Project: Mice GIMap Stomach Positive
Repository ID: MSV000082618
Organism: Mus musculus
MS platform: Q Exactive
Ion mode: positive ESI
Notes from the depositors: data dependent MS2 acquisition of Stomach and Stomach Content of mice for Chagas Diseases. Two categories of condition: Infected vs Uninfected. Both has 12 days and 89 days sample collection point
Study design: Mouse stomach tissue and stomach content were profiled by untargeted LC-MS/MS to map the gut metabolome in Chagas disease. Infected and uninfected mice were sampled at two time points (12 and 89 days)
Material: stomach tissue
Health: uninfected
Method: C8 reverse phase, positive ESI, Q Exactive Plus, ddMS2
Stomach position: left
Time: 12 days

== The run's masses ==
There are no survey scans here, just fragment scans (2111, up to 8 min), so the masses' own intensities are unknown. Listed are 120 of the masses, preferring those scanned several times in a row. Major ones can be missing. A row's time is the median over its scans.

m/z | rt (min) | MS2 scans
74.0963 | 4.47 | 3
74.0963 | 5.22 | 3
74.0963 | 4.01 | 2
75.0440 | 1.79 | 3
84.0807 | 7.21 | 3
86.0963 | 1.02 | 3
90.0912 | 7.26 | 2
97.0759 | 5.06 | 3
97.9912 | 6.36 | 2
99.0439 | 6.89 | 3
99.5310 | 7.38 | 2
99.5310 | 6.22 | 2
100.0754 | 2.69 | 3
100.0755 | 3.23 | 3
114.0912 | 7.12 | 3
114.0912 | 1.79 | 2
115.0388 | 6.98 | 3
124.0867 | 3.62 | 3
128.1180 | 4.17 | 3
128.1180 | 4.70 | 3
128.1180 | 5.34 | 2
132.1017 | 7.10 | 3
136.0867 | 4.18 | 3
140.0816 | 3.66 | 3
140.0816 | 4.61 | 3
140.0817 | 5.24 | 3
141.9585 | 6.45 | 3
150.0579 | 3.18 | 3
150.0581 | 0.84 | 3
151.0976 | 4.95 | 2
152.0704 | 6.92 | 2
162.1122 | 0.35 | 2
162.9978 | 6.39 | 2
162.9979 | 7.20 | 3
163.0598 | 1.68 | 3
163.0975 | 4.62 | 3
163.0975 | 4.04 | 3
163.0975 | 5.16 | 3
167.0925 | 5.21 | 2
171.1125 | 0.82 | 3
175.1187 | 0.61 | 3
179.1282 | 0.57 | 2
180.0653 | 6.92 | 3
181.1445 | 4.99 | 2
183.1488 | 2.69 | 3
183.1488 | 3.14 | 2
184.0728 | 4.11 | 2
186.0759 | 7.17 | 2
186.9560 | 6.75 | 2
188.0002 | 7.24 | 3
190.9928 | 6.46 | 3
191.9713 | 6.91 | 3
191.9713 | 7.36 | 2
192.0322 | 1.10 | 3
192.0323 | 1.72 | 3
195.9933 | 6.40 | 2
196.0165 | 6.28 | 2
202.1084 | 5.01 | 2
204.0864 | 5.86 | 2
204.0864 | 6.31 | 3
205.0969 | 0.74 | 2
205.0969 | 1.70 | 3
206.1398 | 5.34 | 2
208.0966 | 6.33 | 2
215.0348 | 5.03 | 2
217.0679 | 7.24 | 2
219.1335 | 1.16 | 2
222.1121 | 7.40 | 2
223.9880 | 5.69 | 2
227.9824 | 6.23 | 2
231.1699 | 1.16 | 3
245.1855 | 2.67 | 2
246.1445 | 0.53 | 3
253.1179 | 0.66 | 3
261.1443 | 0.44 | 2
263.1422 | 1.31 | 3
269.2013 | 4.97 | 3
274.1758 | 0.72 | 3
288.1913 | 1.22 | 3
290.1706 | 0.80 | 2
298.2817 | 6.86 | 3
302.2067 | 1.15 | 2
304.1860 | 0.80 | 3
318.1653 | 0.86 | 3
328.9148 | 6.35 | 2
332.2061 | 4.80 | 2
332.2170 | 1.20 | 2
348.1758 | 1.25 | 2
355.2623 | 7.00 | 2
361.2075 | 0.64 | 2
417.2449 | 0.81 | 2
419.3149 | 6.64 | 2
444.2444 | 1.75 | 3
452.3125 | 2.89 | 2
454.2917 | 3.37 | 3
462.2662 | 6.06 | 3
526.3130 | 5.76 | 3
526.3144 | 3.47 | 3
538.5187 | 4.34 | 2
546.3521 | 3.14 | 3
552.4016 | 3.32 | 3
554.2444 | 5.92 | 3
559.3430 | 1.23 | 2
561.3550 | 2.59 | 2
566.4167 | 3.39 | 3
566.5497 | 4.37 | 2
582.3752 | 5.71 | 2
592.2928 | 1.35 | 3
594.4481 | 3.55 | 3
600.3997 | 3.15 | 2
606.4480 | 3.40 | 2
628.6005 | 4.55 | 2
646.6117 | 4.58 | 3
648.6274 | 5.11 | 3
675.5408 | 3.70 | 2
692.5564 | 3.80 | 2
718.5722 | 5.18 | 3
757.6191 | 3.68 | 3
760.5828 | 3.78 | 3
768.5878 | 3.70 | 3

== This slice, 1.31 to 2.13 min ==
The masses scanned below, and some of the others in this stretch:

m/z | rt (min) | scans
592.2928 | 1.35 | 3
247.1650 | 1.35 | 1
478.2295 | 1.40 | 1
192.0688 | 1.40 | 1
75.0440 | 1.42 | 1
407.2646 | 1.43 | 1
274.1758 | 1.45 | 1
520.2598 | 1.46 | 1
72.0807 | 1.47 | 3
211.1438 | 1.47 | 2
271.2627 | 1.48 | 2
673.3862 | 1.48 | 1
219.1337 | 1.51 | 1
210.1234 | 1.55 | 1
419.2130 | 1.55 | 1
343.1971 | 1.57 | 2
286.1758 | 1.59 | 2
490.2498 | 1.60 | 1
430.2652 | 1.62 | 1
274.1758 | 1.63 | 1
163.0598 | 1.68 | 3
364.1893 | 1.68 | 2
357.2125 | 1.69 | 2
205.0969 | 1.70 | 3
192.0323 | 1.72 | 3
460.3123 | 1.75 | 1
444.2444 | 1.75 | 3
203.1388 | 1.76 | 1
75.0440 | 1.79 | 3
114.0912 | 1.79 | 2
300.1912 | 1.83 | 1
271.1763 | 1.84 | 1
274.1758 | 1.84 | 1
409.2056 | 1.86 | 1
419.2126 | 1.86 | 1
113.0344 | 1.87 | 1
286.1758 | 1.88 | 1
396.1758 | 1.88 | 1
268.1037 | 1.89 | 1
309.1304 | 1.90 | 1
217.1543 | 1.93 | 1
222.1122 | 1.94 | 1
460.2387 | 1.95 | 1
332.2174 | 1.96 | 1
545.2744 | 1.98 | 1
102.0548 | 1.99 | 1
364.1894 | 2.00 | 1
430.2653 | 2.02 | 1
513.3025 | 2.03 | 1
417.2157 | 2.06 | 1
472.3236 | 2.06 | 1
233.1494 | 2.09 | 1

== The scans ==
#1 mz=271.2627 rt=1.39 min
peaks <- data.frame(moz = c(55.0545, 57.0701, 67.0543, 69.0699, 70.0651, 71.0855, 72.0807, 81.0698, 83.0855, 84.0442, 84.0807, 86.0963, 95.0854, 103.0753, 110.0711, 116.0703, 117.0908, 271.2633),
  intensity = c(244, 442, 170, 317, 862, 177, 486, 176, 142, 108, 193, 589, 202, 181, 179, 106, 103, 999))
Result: Fragments with one fitting formula: 117.0908 C6H13O2+, 103.0753 C5H11O2+, 83.0855 C6H11+, 71.0855 C5H11+, 70.0651 C4H8N+, 69.0699 C5H9+, 67.0543 C5H7+, 57.0701 C4H9+, 55.0545 C4H7+.

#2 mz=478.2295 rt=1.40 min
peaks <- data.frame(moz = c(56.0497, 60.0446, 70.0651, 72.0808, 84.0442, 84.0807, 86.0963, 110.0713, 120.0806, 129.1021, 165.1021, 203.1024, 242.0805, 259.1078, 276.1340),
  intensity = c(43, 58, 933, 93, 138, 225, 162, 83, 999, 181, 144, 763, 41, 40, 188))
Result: C22H32N5O7+; most likely C22H31N5O7 as [M+H]+. No structure assigned. (p = 0.95). Likely class: Polypeptides.
Ranked candidates for C22H31N5O7 [M+H]+: NC(=O)CCC(NC(=O)C(N)Cc1ccccc1)C(=O)N1CCCC1C(=O)NC(CO)C(=O)O (in silico) 0.21 | something else 0.79
Annotated peaks: 56.0497: C3H6N+ | 60.0446: C2H6NO+ | 70.0651: C4H8N+ | 72.0808: C4H10N+ | 84.0442: C4H6NO+ | 84.0807: C5H10N+ | 86.0963: C5H12N+ | 110.0713: C5H8N3+ | 120.0806: C8H10N+ | 129.1021: C6H13N2O+ | 165.1021: C9H13N2O+ | 203.1024: C8H15N2O4+ | 242.0805: C14H12NO3+ | 259.1078: C14H15N2O3+ | 276.1340: C14H18N3O3+

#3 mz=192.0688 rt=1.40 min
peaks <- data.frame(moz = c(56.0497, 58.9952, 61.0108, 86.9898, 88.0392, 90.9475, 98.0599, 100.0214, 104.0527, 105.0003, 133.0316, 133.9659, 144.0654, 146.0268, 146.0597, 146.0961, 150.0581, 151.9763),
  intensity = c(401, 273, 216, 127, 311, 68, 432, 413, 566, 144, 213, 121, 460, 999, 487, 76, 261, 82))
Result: [M+H]+ of C7H13NO3S, probably N-acetyl-dl-methionine, CSCCC(NC(C)=O)C(=O)O. (p = 0.84).
Ranked candidates for C7H13NO3S [M+H]+: N-acetyl-dl-methionine, CSCCC(NC(C)=O)C(=O)O 0.84 | something else 0.16
Annotated peaks: 56.0497: C3H6N+ loss of C4H8O3S | 58.9952: C2H3S+ loss of C5H11NO3 | 61.0108: C2H5S+ loss of C5H9NO3 | 86.9898: C3H3OS+ loss of C4H11NO2 | 88.0392: C3H6NO2+ loss of C4H8OS | 98.0599: C5H8NO+ loss of C2H6O2S | 100.0214: C4H6NS+ loss of C3H8O3 | 104.0527: C4H10NS+ loss of C3H4O3 | 105.0003: C3H5O2S+ loss of C4H9NO | 133.0316: C5H9O2S+ (piece *C(CCSC)C(=O)O) | 144.0654: C6H10NO3+ loss of CH4S | 146.0268: C5H8NO2S+ loss of C2H6O | 150.0581: C5H12NO2S+ loss of C2H2O

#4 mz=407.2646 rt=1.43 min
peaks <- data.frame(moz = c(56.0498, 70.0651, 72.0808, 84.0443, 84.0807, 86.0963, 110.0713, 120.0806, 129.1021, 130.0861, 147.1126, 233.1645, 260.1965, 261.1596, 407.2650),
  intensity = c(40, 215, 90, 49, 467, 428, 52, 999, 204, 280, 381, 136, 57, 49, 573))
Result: C21H35N4O4+; most likely C21H34N4O4 as [M+H]+. No structure assigned. (p = 0.99). Likely class: Polypeptides.
Ranked candidates for C21H34N4O4 [M+H]+: phenylalanylleucyllysine, CC(C)CC(NC(=O)C(N)Cc1ccccc1)C(=O)NC(CCCCN)C(=O)O 0.19 | FIK, CCC(C)C(NC(=O)C(N)Cc1ccccc1)C(=O)NC(CCCCN)C(=O)O 0.13 | leucylphenylalanyllysine, CC(C)CC(N)C(=O)NC(Cc1ccccc1)C(=O)NC(CCCCN)C(=O)O 0.03 | something else 0.65
Annotated peaks: 56.0498: C3H6N+ | 70.0651: C4H8N+ | 72.0808: C4H10N+ | 84.0443: C4H6NO+ | 84.0807: C5H10N+ | 86.0963: C5H12N+ | 110.0713: C5H8N3+ | 120.0806: C8H10N+ | 129.1021: C6H13N2O+ | 130.0861: C6H12NO2+ | 147.1126: C6H15N2O2+ | 233.1645: C14H21N2O+ loss of C7H14N2O3 | 260.1965: C12H26N3O3+ loss of C9H9NO | 261.1596: C15H21N2O2+ loss of C6H14N2O2 | 407.2650: C21H35N4O4+ (precursor)

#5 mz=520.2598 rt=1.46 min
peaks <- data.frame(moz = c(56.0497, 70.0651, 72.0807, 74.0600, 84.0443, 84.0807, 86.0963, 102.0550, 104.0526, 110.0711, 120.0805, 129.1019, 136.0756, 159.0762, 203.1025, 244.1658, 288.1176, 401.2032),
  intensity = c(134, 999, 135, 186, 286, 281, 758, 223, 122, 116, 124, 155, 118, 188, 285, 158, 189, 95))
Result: Ion formula probably C21H38N5O10+. Another ion of the same compound would help confirm this. (p = 0.57).
Annotated peaks: 56.0497: C3H6N+ | 70.0651: C4H8N+ | 72.0807: C4H10N+ | 74.0600: C3H8NO+ | 84.0443: C4H6NO+ | 84.0807: C5H10N+ | 86.0963: C5H12N+ | 102.0550: C4H8NO2+ | 110.0711: C5H8N3+ | 120.0805: C8H10N+ | 129.1019: C6H13N2O+ | 136.0756: C8H10NO+ | 159.0762: C6H11N2O3+ | 203.1025: C8H15N2O4+ | 244.1658: C11H22N3O3+ | 288.1176: C11H18N3O6+ | 401.2032: C17H29N4O7+ loss of C4H9NO3

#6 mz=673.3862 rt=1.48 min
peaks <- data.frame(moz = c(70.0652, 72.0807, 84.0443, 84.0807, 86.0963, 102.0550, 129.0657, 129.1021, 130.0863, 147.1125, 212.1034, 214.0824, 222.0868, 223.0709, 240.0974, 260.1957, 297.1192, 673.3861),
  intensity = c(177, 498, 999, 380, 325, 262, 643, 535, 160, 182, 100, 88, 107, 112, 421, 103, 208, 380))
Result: C29H53N8O10+; most likely C29H52N8O10 as [M+H]+. No structure assigned. (p = 0.99).
Annotated peaks: 70.0652: C4H8N+ | 72.0807: C4H10N+ | 84.0443: C4H6NO+ | 84.0807: C5H10N+ | 86.0963: C5H12N+ | 102.0550: C4H8NO2+ | 129.0657: C5H9N2O2+ | 129.1021: C6H13N2O+ | 130.0863: C6H12NO2+ | 147.1125: C6H15N2O2+ | 212.1034: C9H14N3O3+ | 222.0868: C10H12N3O3+ | 223.0709: C10H11N2O4+ | 240.0974: C10H14N3O4+ | 260.1957: C12H26N3O3+ | 297.1192: C12H17N4O5+ | 673.3861: C29H53N8O10+ (precursor)

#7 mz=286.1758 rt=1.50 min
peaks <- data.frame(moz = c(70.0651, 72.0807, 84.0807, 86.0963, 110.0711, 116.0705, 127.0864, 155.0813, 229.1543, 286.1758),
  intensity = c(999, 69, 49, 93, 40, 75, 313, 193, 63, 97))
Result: C13H24N3O4+; most likely C13H23N3O4 as [M+H]+. No structure assigned. (p = 1.00).
Ranked candidates for C13H23N3O4 [M+H]+: Gly-Pro-Ile, CCC(C)C(NC(=O)C1CCCN1C(=O)CN)C(=O)O 0.16 | Gly-Pro-Leu, CC(C)CC(NC(=O)C1CCCN1C(=O)CN)C(=O)O 0.10 | something else 0.74
Annotated peaks: 70.0651: C4H8N+ | 72.0807: C4H10N+ | 84.0807: C5H10N+ | 86.0963: C5H12N+ | 110.0711: C5H8N3+ loss of C8H16O4 | 116.0705: C5H10NO2+ loss of C8H14N2O2 | 127.0864: C6H11N2O+ loss of C7H13NO3 | 155.0813: C7H11N2O2+ loss of C6H13NO2 | 229.1543: C11H21N2O3+ loss of C2H3NO | 286.1758: C13H24N3O4+ (precursor)

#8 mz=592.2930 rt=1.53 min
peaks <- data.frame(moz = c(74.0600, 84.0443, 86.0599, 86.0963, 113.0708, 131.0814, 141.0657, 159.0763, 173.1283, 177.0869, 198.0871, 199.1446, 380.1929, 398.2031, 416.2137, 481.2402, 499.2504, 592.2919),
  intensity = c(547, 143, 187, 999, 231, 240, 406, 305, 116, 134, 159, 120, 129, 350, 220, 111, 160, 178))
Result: Fragments with one fitting formula: 173.1283 C8H17N2O2+, 159.0763 C6H11N2O3+, 141.0657 C6H9N2O2+, 131.0814 C5H11N2O2+, 113.0708 C5H9N2O+, 86.0963 C5H12N+, 86.0599 C4H8NO+, 84.0443 C4H6NO+, 74.0600 C3H8NO+.

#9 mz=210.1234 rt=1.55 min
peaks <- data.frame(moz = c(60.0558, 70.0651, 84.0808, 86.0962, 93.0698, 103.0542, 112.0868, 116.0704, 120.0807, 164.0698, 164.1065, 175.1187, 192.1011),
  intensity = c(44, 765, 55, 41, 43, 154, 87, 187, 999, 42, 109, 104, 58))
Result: Formula candidates: C10H16N3O2+ 0.76. Assuming C10H16N3O2+: assigned ions: 164.0698 C9H10NO2+, 120.0807 C8H10N+, 116.0704 C5H10NO2+, 112.0868 C5H10N3+, 103.0542 C8H7+, 93.0698 C7H9+, 86.0962 C5H12N+, 84.0808 C5H10N+, 70.0651 C4H8N+.

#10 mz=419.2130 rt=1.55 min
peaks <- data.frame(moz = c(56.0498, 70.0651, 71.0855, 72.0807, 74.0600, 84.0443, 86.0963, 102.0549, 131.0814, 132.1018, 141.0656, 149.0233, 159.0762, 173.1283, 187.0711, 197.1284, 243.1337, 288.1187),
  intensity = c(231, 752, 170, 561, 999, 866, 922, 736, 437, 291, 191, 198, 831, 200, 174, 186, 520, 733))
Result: C17H31N4O8+; most likely C17H30N4O8 as [M+H]+. No structure assigned. (p = 0.98).
Annotated peaks: 56.0498: C3H6N+ | 70.0651: C4H8N+ | 71.0855: C5H11+ | 72.0807: C4H10N+ | 74.0600: C3H8NO+ | 84.0443: C4H6NO+ | 86.0963: C5H12N+ | 102.0549: C4H8NO2+ | 131.0814: C5H11N2O2+ | 132.1018: C6H14NO2+ | 141.0656: C6H9N2O2+ | 149.0233: C8H5O3+ | 159.0762: C6H11N2O3+ | 173.1283: C8H17N2O2+ | 187.0711: C7H11N2O4+ | 197.1284: C10H17N2O2+ | 243.1337: C11H19N2O4+ loss of C6H12N2O4 | 288.1187: C11H18N3O6+ loss of C6H13NO2

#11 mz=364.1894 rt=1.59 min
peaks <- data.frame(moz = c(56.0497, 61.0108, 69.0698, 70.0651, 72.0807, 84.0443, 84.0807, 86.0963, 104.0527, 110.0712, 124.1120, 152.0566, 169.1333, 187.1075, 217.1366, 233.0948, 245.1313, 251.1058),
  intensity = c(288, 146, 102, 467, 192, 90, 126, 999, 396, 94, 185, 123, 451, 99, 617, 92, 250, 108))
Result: [M+H]+ of C15H29N3O5S; a weak lead is Leu-Thr-Met, CSCCC(NC(=O)C(NC(=O)C(N)CC(C)C)C(C)O)C(=O)O or something close to it. (p = 0.51).
Annotated peaks: 56.0497: C3H6N+ | 61.0108: C2H5S+ | 69.0698: C5H9+ | 70.0651: C4H8N+ | 72.0807: C4H10N+ | 84.0443: C4H6NO+ | 84.0807: C5H10N+ | 86.0963: C5H12N+ | 104.0527: C4H10NS+ | 110.0712: C5H8N3+ | 124.1120: C8H14N+ | 169.1333: C9H17N2O+ loss of C6H13NO4S | 187.1075: C8H15N2O3+ loss of C7H15NO2S | 217.1366: C10H21N2OS+ loss of C5H9NO4 | 233.0948: C9H17N2O3S+ loss of C6H13NO2 | 245.1313: C11H21N2O2S+ loss of C4H9NO3 | 251.1058: C9H19N2O4S+ loss of C6H11NO

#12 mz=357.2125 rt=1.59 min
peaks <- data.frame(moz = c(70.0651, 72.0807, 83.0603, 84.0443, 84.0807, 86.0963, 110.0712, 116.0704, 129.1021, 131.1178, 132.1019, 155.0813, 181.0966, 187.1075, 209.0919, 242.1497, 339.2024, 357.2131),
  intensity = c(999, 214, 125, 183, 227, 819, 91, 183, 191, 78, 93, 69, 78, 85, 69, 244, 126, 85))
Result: C16H29N4O5+; most likely C16H28N4O5 as [M+H]+. No structure assigned. (p = 0.95).
Ranked candidates for C16H28N4O5 [M+H]+: Ile-Gln-Pro, CCC(C)C(N)C(=O)NC(CCC(N)=O)C(=O)N1CCCC1C(=O)O 0.29 | Leu-Gln-Pro, CC(C)CC(N)C(=O)NC(CCC(N)=O)C(=O)N1CCCC1C(=O)O 0.06 | something else 0.65
Annotated peaks: 70.0651: C4H8N+ | 72.0807: C4H10N+ | 83.0603: C4H7N2+ | 84.0443: C4H6NO+ | 84.0807: C5H10N+ | 86.0963: C5H12N+ | 110.0712: C5H8N3+ | 116.0704: C5H10NO2+ | 129.1021: C6H13N2O+ | 131.1178: C6H15N2O+ | 132.1019: C6H14NO2+ | 155.0813: C7H11N2O2+ | 181.0966: C9H13N2O2+ loss of C7H16N2O3 | 187.1075: C8H15N2O3+ loss of C8H14N2O2 | 209.0919: C10H13N2O3+ loss of C6H16N2O2 | 242.1497: C11H20N3O3+ loss of C5H9NO2 | 339.2024: C16H27N4O4+ loss of H2O | 357.2131: C16H29N4O5+ (precursor)

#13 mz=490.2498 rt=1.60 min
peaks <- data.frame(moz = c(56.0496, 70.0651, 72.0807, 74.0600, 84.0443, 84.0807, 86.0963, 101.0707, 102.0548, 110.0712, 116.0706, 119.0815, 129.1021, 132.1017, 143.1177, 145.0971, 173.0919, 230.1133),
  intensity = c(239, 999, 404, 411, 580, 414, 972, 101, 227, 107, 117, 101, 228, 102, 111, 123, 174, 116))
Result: C20H36N5O9+; most likely C20H35N5O9 as [M+H]+. No structure assigned. (p = 0.93).
Annotated peaks: 56.0496: C3H6N+ | 70.0651: C4H8N+ | 72.0807: C4H10N+ | 74.0600: C3H8NO+ | 84.0443: C4H6NO+ | 84.0807: C5H10N+ | 86.0963: C5H12N+ | 101.0707: C4H9N2O+ | 102.0548: C4H8NO2+ | 110.0712: C5H8N3+ | 116.0706: C5H10NO2+ | 119.0815: C4H11N2O2+ | 129.1021: C6H13N2O+ | 132.1017: C6H14NO2+ | 143.1177: C7H15N2O+ | 145.0971: C6H13N2O2+ | 173.0919: C7H13N2O3+ | 230.1133: C9H16N3O4+

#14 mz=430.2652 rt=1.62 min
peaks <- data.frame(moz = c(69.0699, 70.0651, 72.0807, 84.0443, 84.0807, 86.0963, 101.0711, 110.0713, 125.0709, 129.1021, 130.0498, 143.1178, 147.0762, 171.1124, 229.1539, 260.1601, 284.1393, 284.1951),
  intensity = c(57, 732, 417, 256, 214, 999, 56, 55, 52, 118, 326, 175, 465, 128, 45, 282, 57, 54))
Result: C19H36N5O6+; most likely C19H35N5O6 as [M+H]+. No structure assigned. (p = 0.97).
Annotated peaks: 69.0699: C5H9+ | 70.0651: C4H8N+ | 72.0807: C4H10N+ | 84.0443: C4H6NO+ | 84.0807: C5H10N+ | 86.0963: C5H12N+ | 101.0711: C4H9N2O+ | 110.0713: C5H8N3+ | 125.0709: C6H9N2O+ | 129.1021: C6H13N2O+ | 130.0498: C5H8NO3+ | 143.1178: C7H15N2O+ | 147.0762: C5H11N2O3+ | 171.1124: C8H15N2O2+ | 229.1539: C11H21N2O3+ | 260.1601: C11H22N3O4+ loss of C8H14N2O2 | 284.1393: C16H18N3O2+

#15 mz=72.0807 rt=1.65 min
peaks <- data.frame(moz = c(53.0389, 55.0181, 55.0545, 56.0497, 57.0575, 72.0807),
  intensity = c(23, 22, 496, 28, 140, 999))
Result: Composition C4H10N+; not identified further. (p = 1.00).
Annotated peaks: 55.0545: C4H7+ loss of NH3 | 56.0497: C3H6N+ loss of CH4 | 72.0807: C4H10N+ (precursor)

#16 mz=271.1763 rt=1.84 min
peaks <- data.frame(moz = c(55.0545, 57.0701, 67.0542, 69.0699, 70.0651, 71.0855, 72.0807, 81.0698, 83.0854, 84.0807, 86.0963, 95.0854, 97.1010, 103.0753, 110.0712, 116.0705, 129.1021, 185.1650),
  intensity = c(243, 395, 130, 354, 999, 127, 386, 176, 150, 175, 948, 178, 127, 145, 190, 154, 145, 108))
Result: Ion formula probably C12H23N4O3+. (p = 0.53).
Ranked candidates for C12H22N4O3 [M+H]+: CCCC=CC(=O)NC(CCCNC(=N)N)C(=O)O (in silico) 0.11 | something else 0.89
Annotated peaks: 55.0545: C4H7+ | 57.0701: C4H9+ | 67.0542: C5H7+ | 69.0699: C5H9+ | 70.0651: C4H8N+ | 71.0855: C5H11+ | 72.0807: C4H10N+ loss of C8H13N3O3 | 81.0698: C6H9+ loss of C6H14N4O3 | 83.0854: C6H11+ loss of C6H12N4O3 | 84.0807: C5H10N+ loss of C7H13N3O3 | 86.0963: C5H12N+ loss of C7H11N3O3 | 95.0854: C7H11+ loss of C5H12N4O3 | 97.1010: C7H13+ loss of C5H10N4O3 | 103.0753: C5H11O2+ loss of C7H12N4O | 110.0712: C5H8N3+ loss of C7H15NO3 | 116.0705: C5H10NO2+ loss of C7H13N3O | 129.1021: C6H13N2O+ loss of C6H10N2O2 | 185.1650: C10H21N2O+ loss of C2H2N2O2

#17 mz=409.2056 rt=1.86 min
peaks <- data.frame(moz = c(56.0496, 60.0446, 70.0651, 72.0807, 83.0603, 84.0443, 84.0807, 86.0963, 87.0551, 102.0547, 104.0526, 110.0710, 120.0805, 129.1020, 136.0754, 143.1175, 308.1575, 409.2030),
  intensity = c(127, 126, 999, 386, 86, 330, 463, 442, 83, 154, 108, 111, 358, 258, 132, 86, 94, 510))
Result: Fragments with one fitting formula: 143.1175 C7H15N2O+, 136.0754 C8H10NO+, 129.1020 C6H13N2O+, 120.0805 C8H10N+, 110.0710 C5H8N3+, 102.0547 C4H8NO2+, 87.0551 C3H7N2O+, 86.0963 C5H12N+, 84.0807 C5H10N+, 84.0443 C4H6NO+, 83.0603 C4H7N2+, 72.0807 C4H10N+, 70.0651 C4H8N+, 60.0446 C2H6NO+, 56.0496 C3H6N+.

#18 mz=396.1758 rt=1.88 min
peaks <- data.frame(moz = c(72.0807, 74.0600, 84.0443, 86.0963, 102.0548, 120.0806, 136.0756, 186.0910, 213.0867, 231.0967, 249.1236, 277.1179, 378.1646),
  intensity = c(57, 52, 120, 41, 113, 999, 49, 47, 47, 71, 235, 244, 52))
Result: [M+H]+ of C18H25N3O7; a weak lead is Phe-Glu-Thr, CC(O)C(NC(=O)C(CCC(=O)O)NC(=O)C(N)Cc1ccccc1)C(=O)O or something close to it. (p = 0.52).
Ranked candidates for C18H25N3O7 [M+H]+: Phe-Glu-Thr, CC(O)C(NC(=O)C(CCC(=O)O)NC(=O)C(N)Cc1ccccc1)C(=O)O 0.40 | Glu-Phe-Thr, CC(O)C(NC(=O)C(Cc1ccccc1)NC(=O)C(N)CCC(=O)O)C(=O)O 0.20 | something else 0.40
Annotated peaks: 72.0807: C4H10N+ | 74.0600: C3H8NO+ | 84.0443: C4H6NO+ | 86.0963: C5H12N+ | 102.0548: C4H8NO2+ | 120.0806: C8H10N+ | 136.0756: C8H10NO+ | 186.0910: C12H12NO+ | 213.0867: C9H13N2O4+ loss of C9H13NO3 | 231.0967: C9H15N2O5+ loss of C9H11NO2 | 249.1236: C13H17N2O3+ loss of C5H9NO4 | 277.1179: C14H17N2O4+ loss of C4H9NO3 | 378.1646: C18H24N3O6+ loss of H2O

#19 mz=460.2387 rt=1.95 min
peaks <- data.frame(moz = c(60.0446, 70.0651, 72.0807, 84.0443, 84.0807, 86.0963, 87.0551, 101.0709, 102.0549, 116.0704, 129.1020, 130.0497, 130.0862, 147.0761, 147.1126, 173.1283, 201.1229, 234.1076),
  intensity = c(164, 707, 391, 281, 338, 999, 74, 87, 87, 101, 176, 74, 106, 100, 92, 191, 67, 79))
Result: C19H34N5O8+; most likely C19H33N5O8 as [M+H]+. No structure assigned. (p = 0.93).
Annotated peaks: 60.0446: C2H6NO+ | 70.0651: C4H8N+ | 72.0807: C4H10N+ | 84.0443: C4H6NO+ | 84.0807: C5H10N+ | 86.0963: C5H12N+ | 87.0551: C3H7N2O+ | 101.0709: C4H9N2O+ | 102.0549: C4H8NO2+ | 116.0704: C5H10NO2+ | 129.1020: C6H13N2O+ | 130.0497: C5H8NO3+ | 130.0862: C6H12NO2+ | 147.0761: C5H11N2O3+ | 147.1126: C6H15N2O2+ | 173.1283: C8H17N2O2+ | 201.1229: C9H17N2O3+ | 234.1076: C8H16N3O5+

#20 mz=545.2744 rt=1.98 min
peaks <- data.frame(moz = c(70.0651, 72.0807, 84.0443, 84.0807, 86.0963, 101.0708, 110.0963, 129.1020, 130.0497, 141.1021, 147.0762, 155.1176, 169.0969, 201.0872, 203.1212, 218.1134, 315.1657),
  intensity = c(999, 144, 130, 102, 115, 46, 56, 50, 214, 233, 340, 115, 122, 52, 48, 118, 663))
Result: Fragments with one fitting formula: 169.0969 C8H13N2O2+, 155.1176 C8H15N2O+, 147.0762 C5H11N2O3+, 141.1021 C7H13N2O+, 130.0497 C5H8NO3+, 110.0963 C7H12N+, 86.0963 C5H12N+, 84.0807 C5H10N+, 84.0443 C4H6NO+, 72.0807 C4H10N+, 70.0651 C4H8N+. Formula candidates: C31H37N4O5+ 0.20.

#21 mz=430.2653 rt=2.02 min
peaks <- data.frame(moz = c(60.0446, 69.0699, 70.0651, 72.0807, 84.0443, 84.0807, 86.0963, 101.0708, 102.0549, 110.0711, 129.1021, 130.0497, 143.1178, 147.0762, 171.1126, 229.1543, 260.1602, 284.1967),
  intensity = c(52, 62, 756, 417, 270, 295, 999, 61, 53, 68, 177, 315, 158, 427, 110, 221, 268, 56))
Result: C19H36N5O6+; most likely C19H35N5O6 as [M+H]+. No structure assigned. (p = 0.97).
Annotated peaks: 60.0446: C2H6NO+ | 69.0699: C5H9+ | 70.0651: C4H8N+ | 72.0807: C4H10N+ | 84.0443: C4H6NO+ | 84.0807: C5H10N+ | 86.0963: C5H12N+ | 101.0708: C4H9N2O+ | 102.0549: C4H8NO2+ | 110.0711: C5H8N3+ | 129.1021: C6H13N2O+ | 130.0497: C5H8NO3+ | 143.1178: C7H15N2O+ | 147.0762: C5H11N2O3+ | 171.1126: C8H15N2O2+ | 229.1543: C11H21N2O3+ | 260.1602: C11H22N3O4+ loss of C8H14N2O2 | 284.1967: C14H26N3O3+ loss of C5H10N2O3

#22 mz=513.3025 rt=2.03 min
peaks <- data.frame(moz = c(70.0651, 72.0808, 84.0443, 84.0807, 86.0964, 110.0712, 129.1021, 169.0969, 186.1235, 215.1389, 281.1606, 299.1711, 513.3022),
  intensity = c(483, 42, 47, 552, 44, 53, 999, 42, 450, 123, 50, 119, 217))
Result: Ion formula probably C23H41N6O7+. Another ion of the same compound would help confirm this. (p = 0.78).
Annotated peaks: 70.0651: C4H8N+ | 72.0808: C4H10N+ | 84.0443: C4H6NO+ | 84.0807: C5H10N+ | 86.0964: C5H12N+ | 110.0712: C5H8N3+ | 129.1021: C6H13N2O+ | 169.0969: C8H13N2O2+ | 186.1235: C8H16N3O2+ | 215.1389: C10H19N2O3+ | 281.1606: C13H21N4O3+ | 299.1711: C13H23N4O4+ | 513.3022: C23H41N6O7+ (precursor)

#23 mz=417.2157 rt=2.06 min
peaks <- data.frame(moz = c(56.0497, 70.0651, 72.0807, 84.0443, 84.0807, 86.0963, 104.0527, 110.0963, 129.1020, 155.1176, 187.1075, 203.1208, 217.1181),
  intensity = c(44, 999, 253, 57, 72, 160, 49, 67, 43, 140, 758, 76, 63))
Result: C18H33N4O5S+; most likely C18H32N4O5S as [M+H]+. No structure assigned. (p = 0.99).
Ranked candidates for C18H32N4O5S [M+H]+: CSCCC(N)C(=O)NC(C(=O)N1CCCC1C(=O)NC(C)C(=O)O)C(C)C (in silico) 0.10 | CSCCC(NC(=O)C(N)C(C)C)C(=O)N1CCCC1C(=O)NC(C)C(=O)O (in silico) 0.08 | something else 0.82
Annotated peaks: 56.0497: C3H6N+ | 70.0651: C4H8N+ | 72.0807: C4H10N+ | 84.0443: C4H6NO+ | 84.0807: C5H10N+ | 86.0963: C5H12N+ | 104.0527: C4H10NS+ | 110.0963: C7H12N+ | 129.1020: C6H13N2O+ | 155.1176: C8H15N2O+ | 187.1075: C8H15N2O3+ | 203.1208: C9H19N2OS+ | 217.1181: C9H17N2O4+

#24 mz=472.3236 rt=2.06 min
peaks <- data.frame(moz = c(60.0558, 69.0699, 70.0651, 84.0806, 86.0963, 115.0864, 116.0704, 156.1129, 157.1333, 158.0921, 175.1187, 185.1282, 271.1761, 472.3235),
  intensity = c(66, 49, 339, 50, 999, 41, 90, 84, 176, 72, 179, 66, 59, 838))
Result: C21H42N7O5+; most likely C21H41N7O5 as [M+H]+. No structure assigned. (p = 0.95). Likely class: Polypeptides.
Annotated peaks: 69.0699: C5H9+ | 70.0651: C4H8N+ | 84.0806: C5H10N+ | 86.0963: C5H12N+ | 115.0864: C5H11N2O+ | 116.0704: C5H10NO2+ | 156.1129: C7H14N3O+ | 157.1333: C8H17N2O+ | 158.0921: C6H12N3O2+ | 175.1187: C6H15N4O2+ | 185.1282: C9H17N2O2+ | 271.1761: C12H23N4O3+ | 472.3235: C21H42N7O5+ (precursor)

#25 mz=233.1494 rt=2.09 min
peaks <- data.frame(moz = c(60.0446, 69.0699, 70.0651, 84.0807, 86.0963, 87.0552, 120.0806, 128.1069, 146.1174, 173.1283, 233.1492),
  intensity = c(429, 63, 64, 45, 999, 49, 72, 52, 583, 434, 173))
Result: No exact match. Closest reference: Ser-Ile, CCC(C)C(NC(=O)C(N)CO)C(=O)O ([M+H]+ 219.1339), shifted by +14.0157 (+CH2). Likely C10H20N2O4, observed as [M+H]+. Likely change: one more CH2 (methylated form or homolog). The scaffold is a hypothesis.
Annotated peaks: 60.0446: C2H6NO+ loss of C8H15NO3 | 69.0699: C5H9+ loss of C5H12N2O4 | 70.0651: C4H8N+ loss of C6H13NO4 | 84.0807: C5H10N+ loss of C5H11NO4 | 86.0963: C5H12N+ loss of C5H9NO4 | 87.0552: C3H7N2O+ loss of C7H14O3 | 128.1069: C7H14NO+ loss of C3H7NO3 | 146.1174: C7H16NO2+ loss of C3H5NO2 | 173.1283: C8H17N2O2+ loss of C2H4O2 | 233.1492: C10H21N2O4+ (precursor)

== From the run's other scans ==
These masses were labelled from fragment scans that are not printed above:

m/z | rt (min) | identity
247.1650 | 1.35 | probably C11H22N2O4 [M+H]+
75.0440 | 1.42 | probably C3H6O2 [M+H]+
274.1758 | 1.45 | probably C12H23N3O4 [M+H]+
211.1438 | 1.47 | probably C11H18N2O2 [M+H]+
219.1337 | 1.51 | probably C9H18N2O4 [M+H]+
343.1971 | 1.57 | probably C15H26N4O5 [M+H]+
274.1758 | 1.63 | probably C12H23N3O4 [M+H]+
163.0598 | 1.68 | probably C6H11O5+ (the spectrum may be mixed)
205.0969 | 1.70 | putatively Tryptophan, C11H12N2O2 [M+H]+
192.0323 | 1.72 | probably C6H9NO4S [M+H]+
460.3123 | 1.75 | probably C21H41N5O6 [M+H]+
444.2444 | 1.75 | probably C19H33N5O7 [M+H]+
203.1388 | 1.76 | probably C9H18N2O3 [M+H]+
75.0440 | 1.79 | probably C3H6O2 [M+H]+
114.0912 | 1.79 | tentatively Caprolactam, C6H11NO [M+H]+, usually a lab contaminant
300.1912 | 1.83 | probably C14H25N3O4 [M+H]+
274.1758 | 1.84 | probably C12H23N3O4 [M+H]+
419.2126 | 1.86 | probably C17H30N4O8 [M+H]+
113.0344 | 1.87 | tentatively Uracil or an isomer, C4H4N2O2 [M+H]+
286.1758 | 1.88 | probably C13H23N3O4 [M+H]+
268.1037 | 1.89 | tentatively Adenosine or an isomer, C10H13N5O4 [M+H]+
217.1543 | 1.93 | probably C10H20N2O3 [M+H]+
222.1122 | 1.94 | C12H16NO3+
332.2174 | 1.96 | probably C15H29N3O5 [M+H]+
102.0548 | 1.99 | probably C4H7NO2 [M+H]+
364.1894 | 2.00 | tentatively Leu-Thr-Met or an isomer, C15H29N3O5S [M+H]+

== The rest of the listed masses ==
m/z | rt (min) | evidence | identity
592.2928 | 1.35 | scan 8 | unassigned
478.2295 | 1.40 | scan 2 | probably C22H31N5O7 [M+H]+
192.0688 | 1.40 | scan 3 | likely N-acetyl-dl-methionine, C7H13NO3S [M+H]+
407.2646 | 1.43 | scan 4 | probably C21H34N4O4 [M+H]+
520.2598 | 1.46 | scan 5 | tentatively C21H38N5O10+
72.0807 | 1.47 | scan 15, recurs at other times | C4H10N+ (perhaps background, or a peak's tail)
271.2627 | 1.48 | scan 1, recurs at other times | unassigned (perhaps background, or a peak's tail)
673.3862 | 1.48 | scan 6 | probably C29H52N8O10 [M+H]+
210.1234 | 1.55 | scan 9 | unassigned
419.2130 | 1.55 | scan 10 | probably C17H30N4O8 [M+H]+
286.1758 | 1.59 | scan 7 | probably C13H23N3O4 [M+H]+
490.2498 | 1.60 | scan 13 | probably C20H35N5O9 [M+H]+
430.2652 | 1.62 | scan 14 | probably C19H35N5O6 [M+H]+
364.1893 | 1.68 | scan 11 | tentatively Leu-Thr-Met or an isomer, C15H29N3O5S [M+H]+
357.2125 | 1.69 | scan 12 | probably C16H28N4O5 [M+H]+
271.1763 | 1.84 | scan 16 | tentatively C12H23N4O3+
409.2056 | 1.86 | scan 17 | unassigned
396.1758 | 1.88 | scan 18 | tentatively Phe-Glu-Thr or an isomer, C18H25N3O7 [M+H]+
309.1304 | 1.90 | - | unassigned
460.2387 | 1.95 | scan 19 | probably C19H33N5O8 [M+H]+
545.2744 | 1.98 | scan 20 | unassigned
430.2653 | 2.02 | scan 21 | probably C19H35N5O6 [M+H]+
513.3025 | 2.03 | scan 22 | tentatively C23H41N6O7+
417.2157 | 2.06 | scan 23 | probably C18H32N4O5S [M+H]+
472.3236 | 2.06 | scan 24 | probably C21H41N7O5 [M+H]+
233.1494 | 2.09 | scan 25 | probably C10H20N2O4 [M+H]+